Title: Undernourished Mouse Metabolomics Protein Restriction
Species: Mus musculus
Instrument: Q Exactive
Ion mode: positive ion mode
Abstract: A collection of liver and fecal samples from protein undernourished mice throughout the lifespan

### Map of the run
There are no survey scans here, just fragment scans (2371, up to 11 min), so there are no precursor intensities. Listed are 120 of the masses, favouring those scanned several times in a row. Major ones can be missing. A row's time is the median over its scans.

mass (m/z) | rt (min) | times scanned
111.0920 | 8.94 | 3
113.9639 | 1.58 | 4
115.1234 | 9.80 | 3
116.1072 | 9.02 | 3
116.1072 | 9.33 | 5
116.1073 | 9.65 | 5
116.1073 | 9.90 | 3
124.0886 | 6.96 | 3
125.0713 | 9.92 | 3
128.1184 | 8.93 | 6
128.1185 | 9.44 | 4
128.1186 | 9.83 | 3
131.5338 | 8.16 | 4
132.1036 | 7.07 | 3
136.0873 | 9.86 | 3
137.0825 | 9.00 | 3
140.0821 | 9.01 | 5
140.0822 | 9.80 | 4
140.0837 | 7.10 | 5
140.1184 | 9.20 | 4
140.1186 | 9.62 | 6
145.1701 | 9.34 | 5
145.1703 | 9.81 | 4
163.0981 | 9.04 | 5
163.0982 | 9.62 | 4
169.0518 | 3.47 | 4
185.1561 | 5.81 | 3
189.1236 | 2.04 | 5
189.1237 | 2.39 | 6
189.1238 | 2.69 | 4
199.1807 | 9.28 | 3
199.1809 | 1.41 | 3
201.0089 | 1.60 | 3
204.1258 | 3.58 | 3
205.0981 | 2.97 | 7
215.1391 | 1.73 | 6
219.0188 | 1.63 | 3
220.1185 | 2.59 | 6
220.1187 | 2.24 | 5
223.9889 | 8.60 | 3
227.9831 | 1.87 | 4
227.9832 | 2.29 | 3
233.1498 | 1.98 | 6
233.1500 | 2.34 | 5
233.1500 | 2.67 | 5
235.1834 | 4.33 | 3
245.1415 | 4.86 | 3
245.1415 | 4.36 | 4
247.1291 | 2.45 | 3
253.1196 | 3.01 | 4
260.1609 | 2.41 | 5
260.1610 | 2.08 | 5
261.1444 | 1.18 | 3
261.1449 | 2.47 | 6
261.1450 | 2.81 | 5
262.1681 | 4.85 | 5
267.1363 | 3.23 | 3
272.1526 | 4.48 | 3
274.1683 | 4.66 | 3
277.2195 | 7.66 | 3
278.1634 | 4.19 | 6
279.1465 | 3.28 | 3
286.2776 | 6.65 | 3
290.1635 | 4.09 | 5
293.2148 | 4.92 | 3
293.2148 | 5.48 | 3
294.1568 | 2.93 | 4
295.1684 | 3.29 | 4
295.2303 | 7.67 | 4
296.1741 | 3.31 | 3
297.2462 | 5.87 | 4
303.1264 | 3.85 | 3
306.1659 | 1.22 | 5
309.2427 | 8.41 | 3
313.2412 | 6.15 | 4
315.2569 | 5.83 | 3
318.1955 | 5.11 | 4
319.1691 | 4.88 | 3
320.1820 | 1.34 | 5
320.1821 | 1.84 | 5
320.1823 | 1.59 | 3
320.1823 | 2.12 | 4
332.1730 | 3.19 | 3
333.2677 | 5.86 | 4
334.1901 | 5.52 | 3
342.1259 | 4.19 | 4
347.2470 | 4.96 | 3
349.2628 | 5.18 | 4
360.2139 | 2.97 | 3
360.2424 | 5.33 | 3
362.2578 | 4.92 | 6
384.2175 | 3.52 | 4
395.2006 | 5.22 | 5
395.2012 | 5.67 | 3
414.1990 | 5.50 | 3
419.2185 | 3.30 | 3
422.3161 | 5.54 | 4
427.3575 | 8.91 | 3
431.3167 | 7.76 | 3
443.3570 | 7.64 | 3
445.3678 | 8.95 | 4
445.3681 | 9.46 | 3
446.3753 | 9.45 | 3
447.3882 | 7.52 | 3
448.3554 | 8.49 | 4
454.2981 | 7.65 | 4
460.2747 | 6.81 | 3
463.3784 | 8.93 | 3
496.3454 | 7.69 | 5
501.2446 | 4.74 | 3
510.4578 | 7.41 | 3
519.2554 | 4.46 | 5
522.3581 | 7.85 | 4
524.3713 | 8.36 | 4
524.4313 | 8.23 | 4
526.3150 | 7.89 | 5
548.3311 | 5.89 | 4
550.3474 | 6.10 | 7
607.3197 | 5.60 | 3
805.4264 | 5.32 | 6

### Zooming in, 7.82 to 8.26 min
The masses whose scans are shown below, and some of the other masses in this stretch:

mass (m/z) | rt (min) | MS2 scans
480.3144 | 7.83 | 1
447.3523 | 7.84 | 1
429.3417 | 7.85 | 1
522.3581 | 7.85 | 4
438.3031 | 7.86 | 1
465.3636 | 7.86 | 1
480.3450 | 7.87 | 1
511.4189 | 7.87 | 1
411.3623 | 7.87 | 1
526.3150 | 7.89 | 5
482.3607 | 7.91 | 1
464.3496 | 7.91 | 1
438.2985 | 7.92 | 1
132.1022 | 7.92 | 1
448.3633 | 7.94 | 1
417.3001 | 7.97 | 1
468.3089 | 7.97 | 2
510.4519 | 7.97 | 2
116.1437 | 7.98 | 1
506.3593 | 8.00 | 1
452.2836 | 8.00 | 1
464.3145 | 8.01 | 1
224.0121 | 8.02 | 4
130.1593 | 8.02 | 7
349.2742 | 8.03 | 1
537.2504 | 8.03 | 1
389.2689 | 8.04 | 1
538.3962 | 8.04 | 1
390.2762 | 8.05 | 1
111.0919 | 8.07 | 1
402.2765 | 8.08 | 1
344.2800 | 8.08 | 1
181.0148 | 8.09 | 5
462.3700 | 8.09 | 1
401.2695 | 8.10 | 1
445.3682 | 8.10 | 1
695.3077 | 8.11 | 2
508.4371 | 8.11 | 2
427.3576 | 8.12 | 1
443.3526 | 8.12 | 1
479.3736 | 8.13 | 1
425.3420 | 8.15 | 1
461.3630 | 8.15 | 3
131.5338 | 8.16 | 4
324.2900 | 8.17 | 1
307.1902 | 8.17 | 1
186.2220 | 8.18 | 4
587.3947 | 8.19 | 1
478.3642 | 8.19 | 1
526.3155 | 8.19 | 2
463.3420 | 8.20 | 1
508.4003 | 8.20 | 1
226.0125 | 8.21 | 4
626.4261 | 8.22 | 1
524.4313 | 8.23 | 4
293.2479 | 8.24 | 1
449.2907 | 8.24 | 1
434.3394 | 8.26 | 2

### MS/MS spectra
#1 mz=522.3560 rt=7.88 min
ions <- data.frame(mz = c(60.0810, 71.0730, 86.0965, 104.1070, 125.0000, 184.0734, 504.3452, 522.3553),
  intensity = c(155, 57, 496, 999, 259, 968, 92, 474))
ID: [M+H]+ of LPC 18:1, C26H52NO7P (rule-based lipid annotation). The chain is known only by its carbons and double bonds.
Peak formulas, by exact mass:
60.0810 C3H10N+
86.0965 C5H12N+
104.1070 C5H14NO+
125.0000 C2H6O4P+
184.0734 C5H15NO4P+
504.3452 C26H51NO6P+ (H2O lost)
522.3553 precursor

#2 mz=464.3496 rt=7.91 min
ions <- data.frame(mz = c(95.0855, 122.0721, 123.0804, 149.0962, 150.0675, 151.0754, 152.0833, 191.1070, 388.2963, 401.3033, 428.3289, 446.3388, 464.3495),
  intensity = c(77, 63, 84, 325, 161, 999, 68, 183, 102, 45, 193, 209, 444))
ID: Ion formula C24H51NO5P+; adduct and structure open. Another ion of the same compound would help confirm this. Estimated probability 0.92.
Peak formulas, by exact mass:
95.0855 C7H11+
123.0804 C8H11O+
149.0962 C10H13O+
151.0754 C9H11O2+
191.1070 C12H15O2+
388.2963 C21H43NO3P+ (C3H8O2 lost)
428.3289 C24H47NO3P+ (2 H2O lost)
446.3388 C24H49NO4P+ (H2O lost)
464.3495 precursor

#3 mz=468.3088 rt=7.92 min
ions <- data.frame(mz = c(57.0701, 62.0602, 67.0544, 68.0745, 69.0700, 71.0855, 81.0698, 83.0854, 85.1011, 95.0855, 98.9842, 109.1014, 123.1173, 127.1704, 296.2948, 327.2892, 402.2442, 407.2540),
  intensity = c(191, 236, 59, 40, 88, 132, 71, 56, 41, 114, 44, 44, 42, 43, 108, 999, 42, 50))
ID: [M+H]+ of LPE 17:0, C22H46NO7P (rule-based lipid annotation).
Peak formulas, by exact mass:
57.0701 C4H9+
62.0602 C2H8NO+
67.0544 C5H7+
69.0700 C5H9+
71.0855 C5H11+
81.0698 C6H9+
83.0854 C6H11+
85.1011 C6H13+
95.0855 C7H11+
98.9842 H4O4P+
109.1014 C8H13+
123.1173 C9H15+
296.2948 C19H38NO+
327.2892 C20H39O3+
407.2540 C20H40O6P+ (C2H7NO lost)

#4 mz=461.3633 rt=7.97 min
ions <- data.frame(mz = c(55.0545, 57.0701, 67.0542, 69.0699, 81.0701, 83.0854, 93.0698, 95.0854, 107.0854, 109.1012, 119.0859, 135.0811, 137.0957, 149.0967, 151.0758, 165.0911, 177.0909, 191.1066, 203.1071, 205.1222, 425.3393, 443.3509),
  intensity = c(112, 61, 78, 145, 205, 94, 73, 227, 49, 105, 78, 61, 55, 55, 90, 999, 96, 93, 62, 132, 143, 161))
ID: Ion formula C29H49O4+; adduct and structure open. Estimated probability 1.00.
Peak formulas, by exact mass:
55.0545 C4H7+
57.0701 C4H9+
67.0542 C5H7+
69.0699 C5H9+
81.0701 C6H9+
83.0854 C6H11+
93.0698 C7H9+
95.0854 C7H11+
107.0854 C8H11+
109.1012 C8H13+
119.0859 C9H11+
135.0811 C9H11O+
137.0957 C9H13O+
149.0967 C10H13O+
151.0758 C9H11O2+
165.0911 C10H13O2+
177.0909 C11H13O2+
191.1066 C12H15O2+
203.1071 C13H15O2+
205.1222 C13H17O2+
425.3393 C29H45O2+ (2 H2O lost)
443.3509 C29H47O3+ (H2O lost)

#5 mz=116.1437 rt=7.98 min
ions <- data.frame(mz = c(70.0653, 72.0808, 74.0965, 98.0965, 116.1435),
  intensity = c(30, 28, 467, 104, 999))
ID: Ion C7H18N+, likely [M+H]+ of C7H17N; structure open. Estimated probability 0.98. Likely class: Organonitrogen compounds.
Peak formulas, by exact mass:
72.0808 C4H10N+ (C3H8 lost)
74.0965 C4H12N+ (C3H6 lost)
116.1435 precursor
Chance of each structure for C7H17N [M+H]+:
N,N-diethylpropan-2-amine, CCN(CC)C(C)C (0.10)
CCCN(CC)CC (0.06)
not listed (0.84)

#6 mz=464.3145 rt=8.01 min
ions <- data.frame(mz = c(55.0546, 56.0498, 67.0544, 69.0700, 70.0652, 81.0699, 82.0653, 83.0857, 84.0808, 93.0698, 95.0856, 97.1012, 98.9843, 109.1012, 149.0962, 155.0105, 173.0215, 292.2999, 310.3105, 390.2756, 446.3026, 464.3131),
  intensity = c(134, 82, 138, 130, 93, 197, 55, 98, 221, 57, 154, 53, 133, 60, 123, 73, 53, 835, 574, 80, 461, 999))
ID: Ion C23H47NO6P+, likely [M+H]+ of C23H46NO6P; structure open. Estimated probability 0.96.
Peak formulas, by exact mass:
55.0546 C4H7+
56.0498 C3H6N+
67.0544 C5H7+
69.0700 C5H9+
70.0652 C4H8N+
81.0699 C6H9+
82.0653 C5H8N+
83.0857 C6H11+
84.0808 C5H10N+
93.0698 C7H9+
95.0856 C7H11+
97.1012 C7H13+
98.9843 H4O4P+
109.1012 C8H13+
149.0962 C10H13O+
155.0105 C3H8O5P+
173.0215 C3H10O6P+
292.2999 C20H38N+
310.3105 C20H40NO+
390.2756 C20H41NO4P+ (C3H6O2 lost)
446.3026 C23H45NO5P+ (H2O lost)
464.3131 precursor
Chance of each structure for C23H46NO6P [M+H]+:
CCCCCC=CCC=CCCCCCCCCNCCOP(=O)(O)OCC(O)CO (in silico) (0.13)
not listed (0.87)

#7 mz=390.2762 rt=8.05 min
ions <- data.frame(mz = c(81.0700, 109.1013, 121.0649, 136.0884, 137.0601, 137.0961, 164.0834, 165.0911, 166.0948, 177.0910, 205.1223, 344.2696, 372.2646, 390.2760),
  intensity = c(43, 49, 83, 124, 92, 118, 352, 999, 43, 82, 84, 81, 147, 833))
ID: Formula only (level 4): C22H35N3O3, [M+H]+.
Peak formulas, by exact mass:
81.0700 C6H9+
109.1013 C8H13+
121.0649 C8H9O+
136.0884 C9H12O+•
137.0601 C8H9O2+
137.0961 C9H13O+
164.0834 C10H12O2+•
165.0911 C10H13O2+
177.0910 C11H13O2+
205.1223 C13H17O2+
344.2696 C21H34N3O+ (CH2O2 lost)
372.2646 C22H34N3O2+ (H2O lost)
390.2760 precursor

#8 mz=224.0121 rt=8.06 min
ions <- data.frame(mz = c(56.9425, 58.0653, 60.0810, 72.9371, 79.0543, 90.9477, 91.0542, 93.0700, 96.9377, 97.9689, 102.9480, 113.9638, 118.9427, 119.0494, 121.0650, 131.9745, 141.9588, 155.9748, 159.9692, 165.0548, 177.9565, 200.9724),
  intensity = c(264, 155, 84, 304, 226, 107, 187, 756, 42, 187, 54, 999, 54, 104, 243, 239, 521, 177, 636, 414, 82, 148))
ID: Likely inorganic or metal-containing ion. Estimated probability 0.80.

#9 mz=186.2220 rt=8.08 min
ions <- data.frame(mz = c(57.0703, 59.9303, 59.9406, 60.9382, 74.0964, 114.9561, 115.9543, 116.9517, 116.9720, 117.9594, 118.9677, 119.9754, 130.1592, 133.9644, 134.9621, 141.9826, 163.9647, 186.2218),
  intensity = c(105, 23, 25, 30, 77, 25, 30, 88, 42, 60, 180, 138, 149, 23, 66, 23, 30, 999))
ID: Ion formula C12H28N+; adduct and structure open.

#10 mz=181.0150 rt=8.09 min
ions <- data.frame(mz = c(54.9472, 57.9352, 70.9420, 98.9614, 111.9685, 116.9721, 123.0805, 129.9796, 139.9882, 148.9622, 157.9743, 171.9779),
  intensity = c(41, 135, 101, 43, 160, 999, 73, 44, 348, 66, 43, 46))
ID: Likely inorganic or metal-containing ion. Estimated probability 0.80.

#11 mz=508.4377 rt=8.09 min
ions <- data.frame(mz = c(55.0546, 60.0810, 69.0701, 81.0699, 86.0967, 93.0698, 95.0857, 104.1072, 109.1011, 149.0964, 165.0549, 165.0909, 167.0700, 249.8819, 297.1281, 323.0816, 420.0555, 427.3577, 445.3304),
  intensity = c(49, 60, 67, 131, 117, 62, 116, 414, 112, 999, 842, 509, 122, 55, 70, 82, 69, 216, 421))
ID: Ion formula probably C31H58NO4+. A better scan would help confirm this. Estimated probability 0.87.
Peak formulas, by exact mass:
55.0546 C4H7+
69.0701 C5H9+
81.0699 C6H9+
93.0698 C7H9+
95.0857 C7H11+
109.1011 C8H13+
149.0964 C10H13O+
165.0549 C9H9O3+
165.0909 C10H13O2+
167.0700 C9H11O3+
427.3577 C29H47O2+

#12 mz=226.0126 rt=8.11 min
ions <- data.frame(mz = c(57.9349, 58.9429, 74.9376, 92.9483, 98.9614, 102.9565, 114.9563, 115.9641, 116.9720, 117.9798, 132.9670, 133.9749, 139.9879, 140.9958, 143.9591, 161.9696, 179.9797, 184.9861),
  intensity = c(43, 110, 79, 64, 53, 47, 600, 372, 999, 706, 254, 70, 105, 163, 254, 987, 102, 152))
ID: Likely inorganic or metal-containing ion. Estimated probability 0.80.

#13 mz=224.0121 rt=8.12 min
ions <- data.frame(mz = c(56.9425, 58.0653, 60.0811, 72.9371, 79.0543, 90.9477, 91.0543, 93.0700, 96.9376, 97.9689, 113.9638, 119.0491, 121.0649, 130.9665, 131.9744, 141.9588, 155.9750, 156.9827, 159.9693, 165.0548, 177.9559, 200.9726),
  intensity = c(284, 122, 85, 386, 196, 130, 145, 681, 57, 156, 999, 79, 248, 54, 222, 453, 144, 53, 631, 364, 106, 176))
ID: Likely inorganic or metal-containing ion. Estimated probability 0.80.

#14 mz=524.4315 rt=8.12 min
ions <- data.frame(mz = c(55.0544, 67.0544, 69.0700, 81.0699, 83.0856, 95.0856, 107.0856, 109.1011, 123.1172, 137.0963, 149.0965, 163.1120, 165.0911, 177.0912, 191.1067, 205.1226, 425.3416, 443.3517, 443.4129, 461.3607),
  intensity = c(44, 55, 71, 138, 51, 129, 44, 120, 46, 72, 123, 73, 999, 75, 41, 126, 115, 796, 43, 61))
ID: Ion C31H58NO5+, likely [M+NH4]+ of C31H54O5; structure open. Estimated probability 0.88.
Peak formulas, by exact mass:
55.0544 C4H7+
67.0544 C5H7+
69.0700 C5H9+
81.0699 C6H9+
83.0856 C6H11+
95.0856 C7H11+
107.0856 C8H11+
109.1011 C8H13+
123.1172 C9H15+
137.0963 C9H13O+
149.0965 C10H13O+
163.1120 C11H15O+
165.0911 C10H13O2+
177.0912 C11H13O2+
191.1067 C12H15O2+
205.1226 C13H17O2+
425.3416 C29H45O2+
443.3517 C29H47O3+
461.3607 C29H49O4+

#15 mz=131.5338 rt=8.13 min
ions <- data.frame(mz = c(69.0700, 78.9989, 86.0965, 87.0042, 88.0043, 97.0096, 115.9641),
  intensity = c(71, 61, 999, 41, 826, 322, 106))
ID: No formula scored well. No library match.

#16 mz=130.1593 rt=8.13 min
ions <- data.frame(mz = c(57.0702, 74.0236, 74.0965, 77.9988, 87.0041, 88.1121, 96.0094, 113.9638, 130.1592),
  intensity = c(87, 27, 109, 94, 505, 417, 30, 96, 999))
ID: Ion formula C8H20N+; adduct and structure open. Possibly formed in the source.

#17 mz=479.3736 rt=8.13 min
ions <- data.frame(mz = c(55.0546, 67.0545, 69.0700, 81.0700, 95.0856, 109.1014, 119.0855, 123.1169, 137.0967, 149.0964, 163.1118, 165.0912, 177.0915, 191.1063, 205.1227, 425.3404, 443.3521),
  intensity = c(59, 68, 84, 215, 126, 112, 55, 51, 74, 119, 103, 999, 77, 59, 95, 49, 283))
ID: Tentatively Cc1c(C)c2c(c(C)c1O)CCC(C)(CCCC(C)CCCC(C)(O)CCC(O)C(C)(C)O)O2 or a related isomer (C29H50O5, [M+H]+). Estimated probability 0.51.
Peak formulas, by exact mass:
55.0546 C4H7+
67.0545 C5H7+
69.0700 C5H9+
81.0700 C6H9+
95.0856 C7H11+
109.1014 C8H13+
119.0855 C9H11+
123.1169 C9H15+
137.0967 C9H13O+
149.0964 C10H13O+
163.1118 C11H15O+
165.0912 C10H13O2+
177.0915 C11H13O2+
191.1063 C12H15O2+
205.1227 C13H17O2+
425.3404 C29H45O2+ (3 H2O lost)
443.3521 C29H47O3+ (2 H2O lost)
Chance of each structure for C29H50O5 [M+H]+:
Cc1c(C)c2c(c(C)c1O)CCC(C)(CCCC(C)CCCC(C)(O)CCC(O)C(C)(C)O)O2 (0.12)
CCC(O)C(O)CCC(C)(O)CCCC(C)CCCC1(C)CCc2c(C)c(O)c(C)c(C)c2O1 (0.06)
Cc1c(C)c2c(c(C)c1O)CCC(C)(CCCC(CO)CCCC(CO)CCCC(C)CO)O2 (0.04)
not listed (0.78)

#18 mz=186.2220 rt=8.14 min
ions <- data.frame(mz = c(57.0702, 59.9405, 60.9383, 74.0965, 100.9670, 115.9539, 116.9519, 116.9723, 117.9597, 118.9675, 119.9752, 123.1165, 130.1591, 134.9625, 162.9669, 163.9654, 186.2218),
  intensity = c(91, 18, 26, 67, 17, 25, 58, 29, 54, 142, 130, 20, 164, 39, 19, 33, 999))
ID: Ion formula C12H28N+; adduct and structure open.

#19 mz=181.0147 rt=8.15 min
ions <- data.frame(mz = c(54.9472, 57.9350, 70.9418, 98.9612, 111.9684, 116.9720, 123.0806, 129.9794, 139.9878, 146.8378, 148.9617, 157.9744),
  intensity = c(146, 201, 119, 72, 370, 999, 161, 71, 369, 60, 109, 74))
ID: Likely inorganic or metal-containing ion. Estimated probability 0.80.

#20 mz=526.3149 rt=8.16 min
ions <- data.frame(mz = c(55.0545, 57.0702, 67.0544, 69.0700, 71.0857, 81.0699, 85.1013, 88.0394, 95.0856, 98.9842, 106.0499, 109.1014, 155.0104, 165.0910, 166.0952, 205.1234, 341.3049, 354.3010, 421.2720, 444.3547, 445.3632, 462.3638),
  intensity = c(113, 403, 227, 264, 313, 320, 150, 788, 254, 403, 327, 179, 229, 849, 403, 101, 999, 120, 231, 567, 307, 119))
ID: Tentatively the lipid LPS 18:0 (C24H48NO9P, [M+H]+). Estimated probability 0.63.
Peak formulas, by exact mass:
55.0545 C4H7+
57.0702 C4H9+
67.0544 C5H7+
69.0700 C5H9+
71.0857 C5H11+
81.0699 C6H9+
85.1013 C6H13+
88.0394 C3H6NO2+
95.0856 C7H11+
98.9842 H4O4P+
106.0499 C3H8NO3+
109.1014 C8H13+
155.0104 C3H8O5P+
165.0910 C10H13O2+
205.1234 C13H17O2+
341.3049 C21H41O3+
354.3010 C21H40NO3+
421.2720 C21H42O6P+

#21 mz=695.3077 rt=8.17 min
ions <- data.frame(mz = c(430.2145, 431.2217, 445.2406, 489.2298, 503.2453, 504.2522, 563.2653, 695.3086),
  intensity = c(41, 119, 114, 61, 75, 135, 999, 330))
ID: Ion formula probably C39H43N4O8+. Estimated probability 0.65.
Peak formulas, by exact mass:
563.2653 C34H35N4O4+
695.3086 precursor
Chance of each structure for C39H42N4O8 [M+H]+:
C=Cc1c(C)c2cc3[nH]c(cc4nc(cc5nc(cc1[nH]2)C(C)=C5CCC(=O)OC1OC(CO)C(O)C1O)C(CCC(=O)O)=C4C)c(C)c3C=C (0.25)
C=CC1=C(C)C2=CC3=NC(=CC4=NC(=CC5=NC(=CC1=N2)C(C)=C5CC)C(C)=C4CCC(=O)O)C(CCC(=O)OC1OCC(O)C(O)C1O)=C3C (in silico) (0.04)
not listed (0.71)

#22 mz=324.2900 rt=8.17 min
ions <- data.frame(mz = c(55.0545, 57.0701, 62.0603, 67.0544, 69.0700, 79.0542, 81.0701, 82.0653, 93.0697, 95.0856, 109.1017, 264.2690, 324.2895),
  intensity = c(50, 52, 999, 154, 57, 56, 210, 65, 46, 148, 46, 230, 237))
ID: [M+H]+ of NAE 18:2, C20H37NO2 (rule-based lipid annotation).
Peak formulas, by exact mass:
55.0545 C4H7+
57.0701 C4H9+
62.0603 C2H8NO+
67.0544 C5H7+
69.0700 C5H9+
79.0542 C6H7+
81.0701 C6H9+
82.0653 C5H8N+
93.0697 C7H9+
95.0856 C7H11+
109.1017 C8H13+
264.2690 C18H34N+ (C2H4O2 lost)
324.2895 precursor

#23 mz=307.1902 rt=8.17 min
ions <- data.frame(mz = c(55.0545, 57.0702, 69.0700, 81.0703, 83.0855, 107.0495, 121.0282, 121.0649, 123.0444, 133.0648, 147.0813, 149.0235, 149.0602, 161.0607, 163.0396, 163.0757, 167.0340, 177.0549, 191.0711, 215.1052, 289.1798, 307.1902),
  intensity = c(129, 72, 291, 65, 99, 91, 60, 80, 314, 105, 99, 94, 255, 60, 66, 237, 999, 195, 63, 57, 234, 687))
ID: Ion formula C18H27O4+; adduct and structure open. Estimated probability 0.99.
Peak formulas, by exact mass:
55.0545 C4H7+
57.0702 C4H9+
69.0700 C5H9+
81.0703 C6H9+
83.0855 C6H11+
107.0495 C7H7O+
121.0282 C7H5O2+
121.0649 C8H9O+
123.0444 C7H7O2+
133.0648 C9H9O+
147.0813 C10H11O+
149.0235 C8H5O3+
149.0602 C9H9O2+
161.0607 C10H9O2+
163.0396 C9H7O3+
163.0757 C10H11O2+
167.0340 C8H7O4+
177.0549 C10H9O3+
191.0711 C11H11O3+
289.1798 C18H25O3+ (H2O lost)
307.1902 precursor

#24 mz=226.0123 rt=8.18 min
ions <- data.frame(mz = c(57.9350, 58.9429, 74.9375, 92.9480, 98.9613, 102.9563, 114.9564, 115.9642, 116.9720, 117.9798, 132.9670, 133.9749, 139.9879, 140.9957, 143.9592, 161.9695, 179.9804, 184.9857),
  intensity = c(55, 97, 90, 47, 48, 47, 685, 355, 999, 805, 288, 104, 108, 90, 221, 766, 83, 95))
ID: Likely inorganic or metal-containing ion. Estimated probability 0.80.

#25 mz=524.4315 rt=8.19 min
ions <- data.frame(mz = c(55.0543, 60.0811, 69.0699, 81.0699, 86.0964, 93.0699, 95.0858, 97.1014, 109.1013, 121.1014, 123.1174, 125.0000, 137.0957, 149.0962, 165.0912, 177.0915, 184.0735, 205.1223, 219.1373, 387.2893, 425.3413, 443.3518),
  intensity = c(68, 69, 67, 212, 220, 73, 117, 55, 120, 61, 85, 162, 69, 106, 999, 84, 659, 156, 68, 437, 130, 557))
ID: Fragments with one fitting formula: 123.1174 C9H15+, 121.1014 C9H13+, 109.1013 C8H13+, 97.1014 C7H13+, 95.0858 C7H11+, 93.0699 C7H9+, 86.0964 C5H12N+, 81.0699 C6H9+, 69.0699 C5H9+, 60.0811 C3H10N+, 55.0543 C4H7+. No formula scored well. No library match.

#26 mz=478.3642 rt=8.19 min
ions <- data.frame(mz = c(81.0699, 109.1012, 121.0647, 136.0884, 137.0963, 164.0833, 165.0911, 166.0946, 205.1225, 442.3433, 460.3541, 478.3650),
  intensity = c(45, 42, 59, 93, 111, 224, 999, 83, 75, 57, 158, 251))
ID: Best formula C27H47N3O4 as [M+H]+; not identified further.
Peak formulas, by exact mass:
81.0699 C6H9+
109.1012 C8H13+
121.0647 C8H9O+
137.0963 C9H13O+
164.0833 C10H12O2+•
165.0911 C10H13O2+
205.1225 C13H17O2+
442.3433 C27H44N3O2+ (2 H2O lost)
460.3541 C27H46N3O3+ (H2O lost)
478.3650 precursor

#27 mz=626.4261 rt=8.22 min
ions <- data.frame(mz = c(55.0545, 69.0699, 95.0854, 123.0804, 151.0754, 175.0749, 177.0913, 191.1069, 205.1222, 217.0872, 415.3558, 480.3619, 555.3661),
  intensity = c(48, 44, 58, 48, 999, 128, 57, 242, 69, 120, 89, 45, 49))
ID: Ion C34H60NO9+, likely [M+NH4]+ of C34H56O9; structure open. Estimated probability 0.95.
Peak formulas, by exact mass:
55.0545 C4H7+
69.0699 C5H9+
95.0854 C7H11+
123.0804 C8H11O+
151.0754 C9H11O2+
175.0749 C11H11O2+
177.0913 C11H13O2+
191.1069 C12H15O2+
205.1222 C13H17O2+
217.0872 C13H13O3+
415.3558 C28H47O2+
555.3661 C34H51O6+

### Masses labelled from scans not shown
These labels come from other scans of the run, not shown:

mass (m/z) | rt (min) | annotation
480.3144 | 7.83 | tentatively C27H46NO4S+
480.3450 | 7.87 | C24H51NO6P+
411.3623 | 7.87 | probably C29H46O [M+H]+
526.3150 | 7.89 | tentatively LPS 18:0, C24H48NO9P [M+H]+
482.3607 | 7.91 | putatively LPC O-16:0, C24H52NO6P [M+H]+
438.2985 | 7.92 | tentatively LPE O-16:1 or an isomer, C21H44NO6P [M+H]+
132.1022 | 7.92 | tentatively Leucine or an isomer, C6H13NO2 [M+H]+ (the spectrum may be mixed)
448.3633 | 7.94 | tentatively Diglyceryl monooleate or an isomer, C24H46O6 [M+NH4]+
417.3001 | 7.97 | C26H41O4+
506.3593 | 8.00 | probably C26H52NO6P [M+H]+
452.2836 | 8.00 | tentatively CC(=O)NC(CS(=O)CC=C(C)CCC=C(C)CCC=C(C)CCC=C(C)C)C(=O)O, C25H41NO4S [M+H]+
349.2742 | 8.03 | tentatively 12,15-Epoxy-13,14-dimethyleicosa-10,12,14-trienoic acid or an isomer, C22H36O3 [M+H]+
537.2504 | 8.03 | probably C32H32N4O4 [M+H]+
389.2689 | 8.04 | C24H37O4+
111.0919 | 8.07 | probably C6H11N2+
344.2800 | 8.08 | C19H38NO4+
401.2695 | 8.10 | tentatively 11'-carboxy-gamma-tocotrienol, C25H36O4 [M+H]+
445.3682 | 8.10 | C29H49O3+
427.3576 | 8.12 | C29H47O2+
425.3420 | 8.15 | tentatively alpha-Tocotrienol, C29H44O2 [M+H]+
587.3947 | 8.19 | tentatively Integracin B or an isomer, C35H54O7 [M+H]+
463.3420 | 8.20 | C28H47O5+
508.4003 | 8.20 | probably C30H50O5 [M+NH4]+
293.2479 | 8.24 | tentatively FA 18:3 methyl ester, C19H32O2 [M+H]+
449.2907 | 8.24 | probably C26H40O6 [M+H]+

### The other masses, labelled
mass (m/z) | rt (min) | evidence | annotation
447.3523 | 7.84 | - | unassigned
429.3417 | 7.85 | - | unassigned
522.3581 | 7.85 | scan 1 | LPC 18:1, C26H52NO7P [M+H]+
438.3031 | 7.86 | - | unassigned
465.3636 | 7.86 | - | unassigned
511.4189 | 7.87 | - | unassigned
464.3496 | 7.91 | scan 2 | probably C24H51NO5P+
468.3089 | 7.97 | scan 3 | LPE 17:0, C22H46NO7P [M+H]+
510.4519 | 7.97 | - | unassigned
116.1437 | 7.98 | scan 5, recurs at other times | probably C7H17N [M+H]+ (perhaps background, or a peak's tail)
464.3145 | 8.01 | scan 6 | probably C23H46NO6P [M+H]+
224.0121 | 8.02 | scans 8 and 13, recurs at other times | probably an inorganic or metal-containing ion (perhaps background, or a peak's tail)
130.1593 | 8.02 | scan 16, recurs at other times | probably C8H20N+ (perhaps background, or a peak's tail)
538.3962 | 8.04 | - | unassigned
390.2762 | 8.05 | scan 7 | probably C22H35N3O3 [M+H]+
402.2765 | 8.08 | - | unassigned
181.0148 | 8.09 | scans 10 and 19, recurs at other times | probably an inorganic or metal-containing ion (perhaps background, or a peak's tail)
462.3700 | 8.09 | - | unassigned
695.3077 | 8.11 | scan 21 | tentatively C39H43N4O8+
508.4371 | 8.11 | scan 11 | tentatively C31H58NO4+
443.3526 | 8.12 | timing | probably [M+H-2H2O]+ of the molecule that gives 479.3736 (C29H50O5)
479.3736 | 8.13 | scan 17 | tentatively Cc1c(C)c2c(c(C)c1O)CCC(C)(CCCC(C)CCCC(C)(O)CCC(O)C(C)(C)O)O2 or an isomer, C29H50O5 [M+H]+
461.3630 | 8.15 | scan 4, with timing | probably [M+H-H2O]+ of the molecule that gives 479.3736 (C29H50O5)
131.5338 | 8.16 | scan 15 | unassigned
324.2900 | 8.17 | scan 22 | NAE 18:2, C20H37NO2 [M+H]+
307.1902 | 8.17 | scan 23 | C18H27O4+
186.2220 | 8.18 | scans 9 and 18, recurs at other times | probably C12H28N+ (perhaps background, or a peak's tail)
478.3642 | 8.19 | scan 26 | probably C27H47N3O4 [M+H]+
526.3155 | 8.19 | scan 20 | tentatively LPS 18:0, C24H48NO9P [M+H]+
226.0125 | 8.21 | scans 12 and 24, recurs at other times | probably an inorganic or metal-containing ion (perhaps background, or a peak's tail)
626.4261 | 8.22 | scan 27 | probably C34H56O9 [M+NH4]+
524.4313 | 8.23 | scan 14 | probably C31H54O5 [M+NH4]+
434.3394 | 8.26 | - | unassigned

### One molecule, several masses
- At 8.13 min, 3 masses probably come from one molecule, tentatively Cc1c(C)c2c(c(C)c1O)CCC(C)(CCCC(C)CCCC(C)(O)CCC(O)C(C)(C)O)O2 or an isomer (C29H50O5): 479.3736 [M+H]+, 461.3630 [M+H-H2O]+ and 443.3526 [M+H-2H2O]+.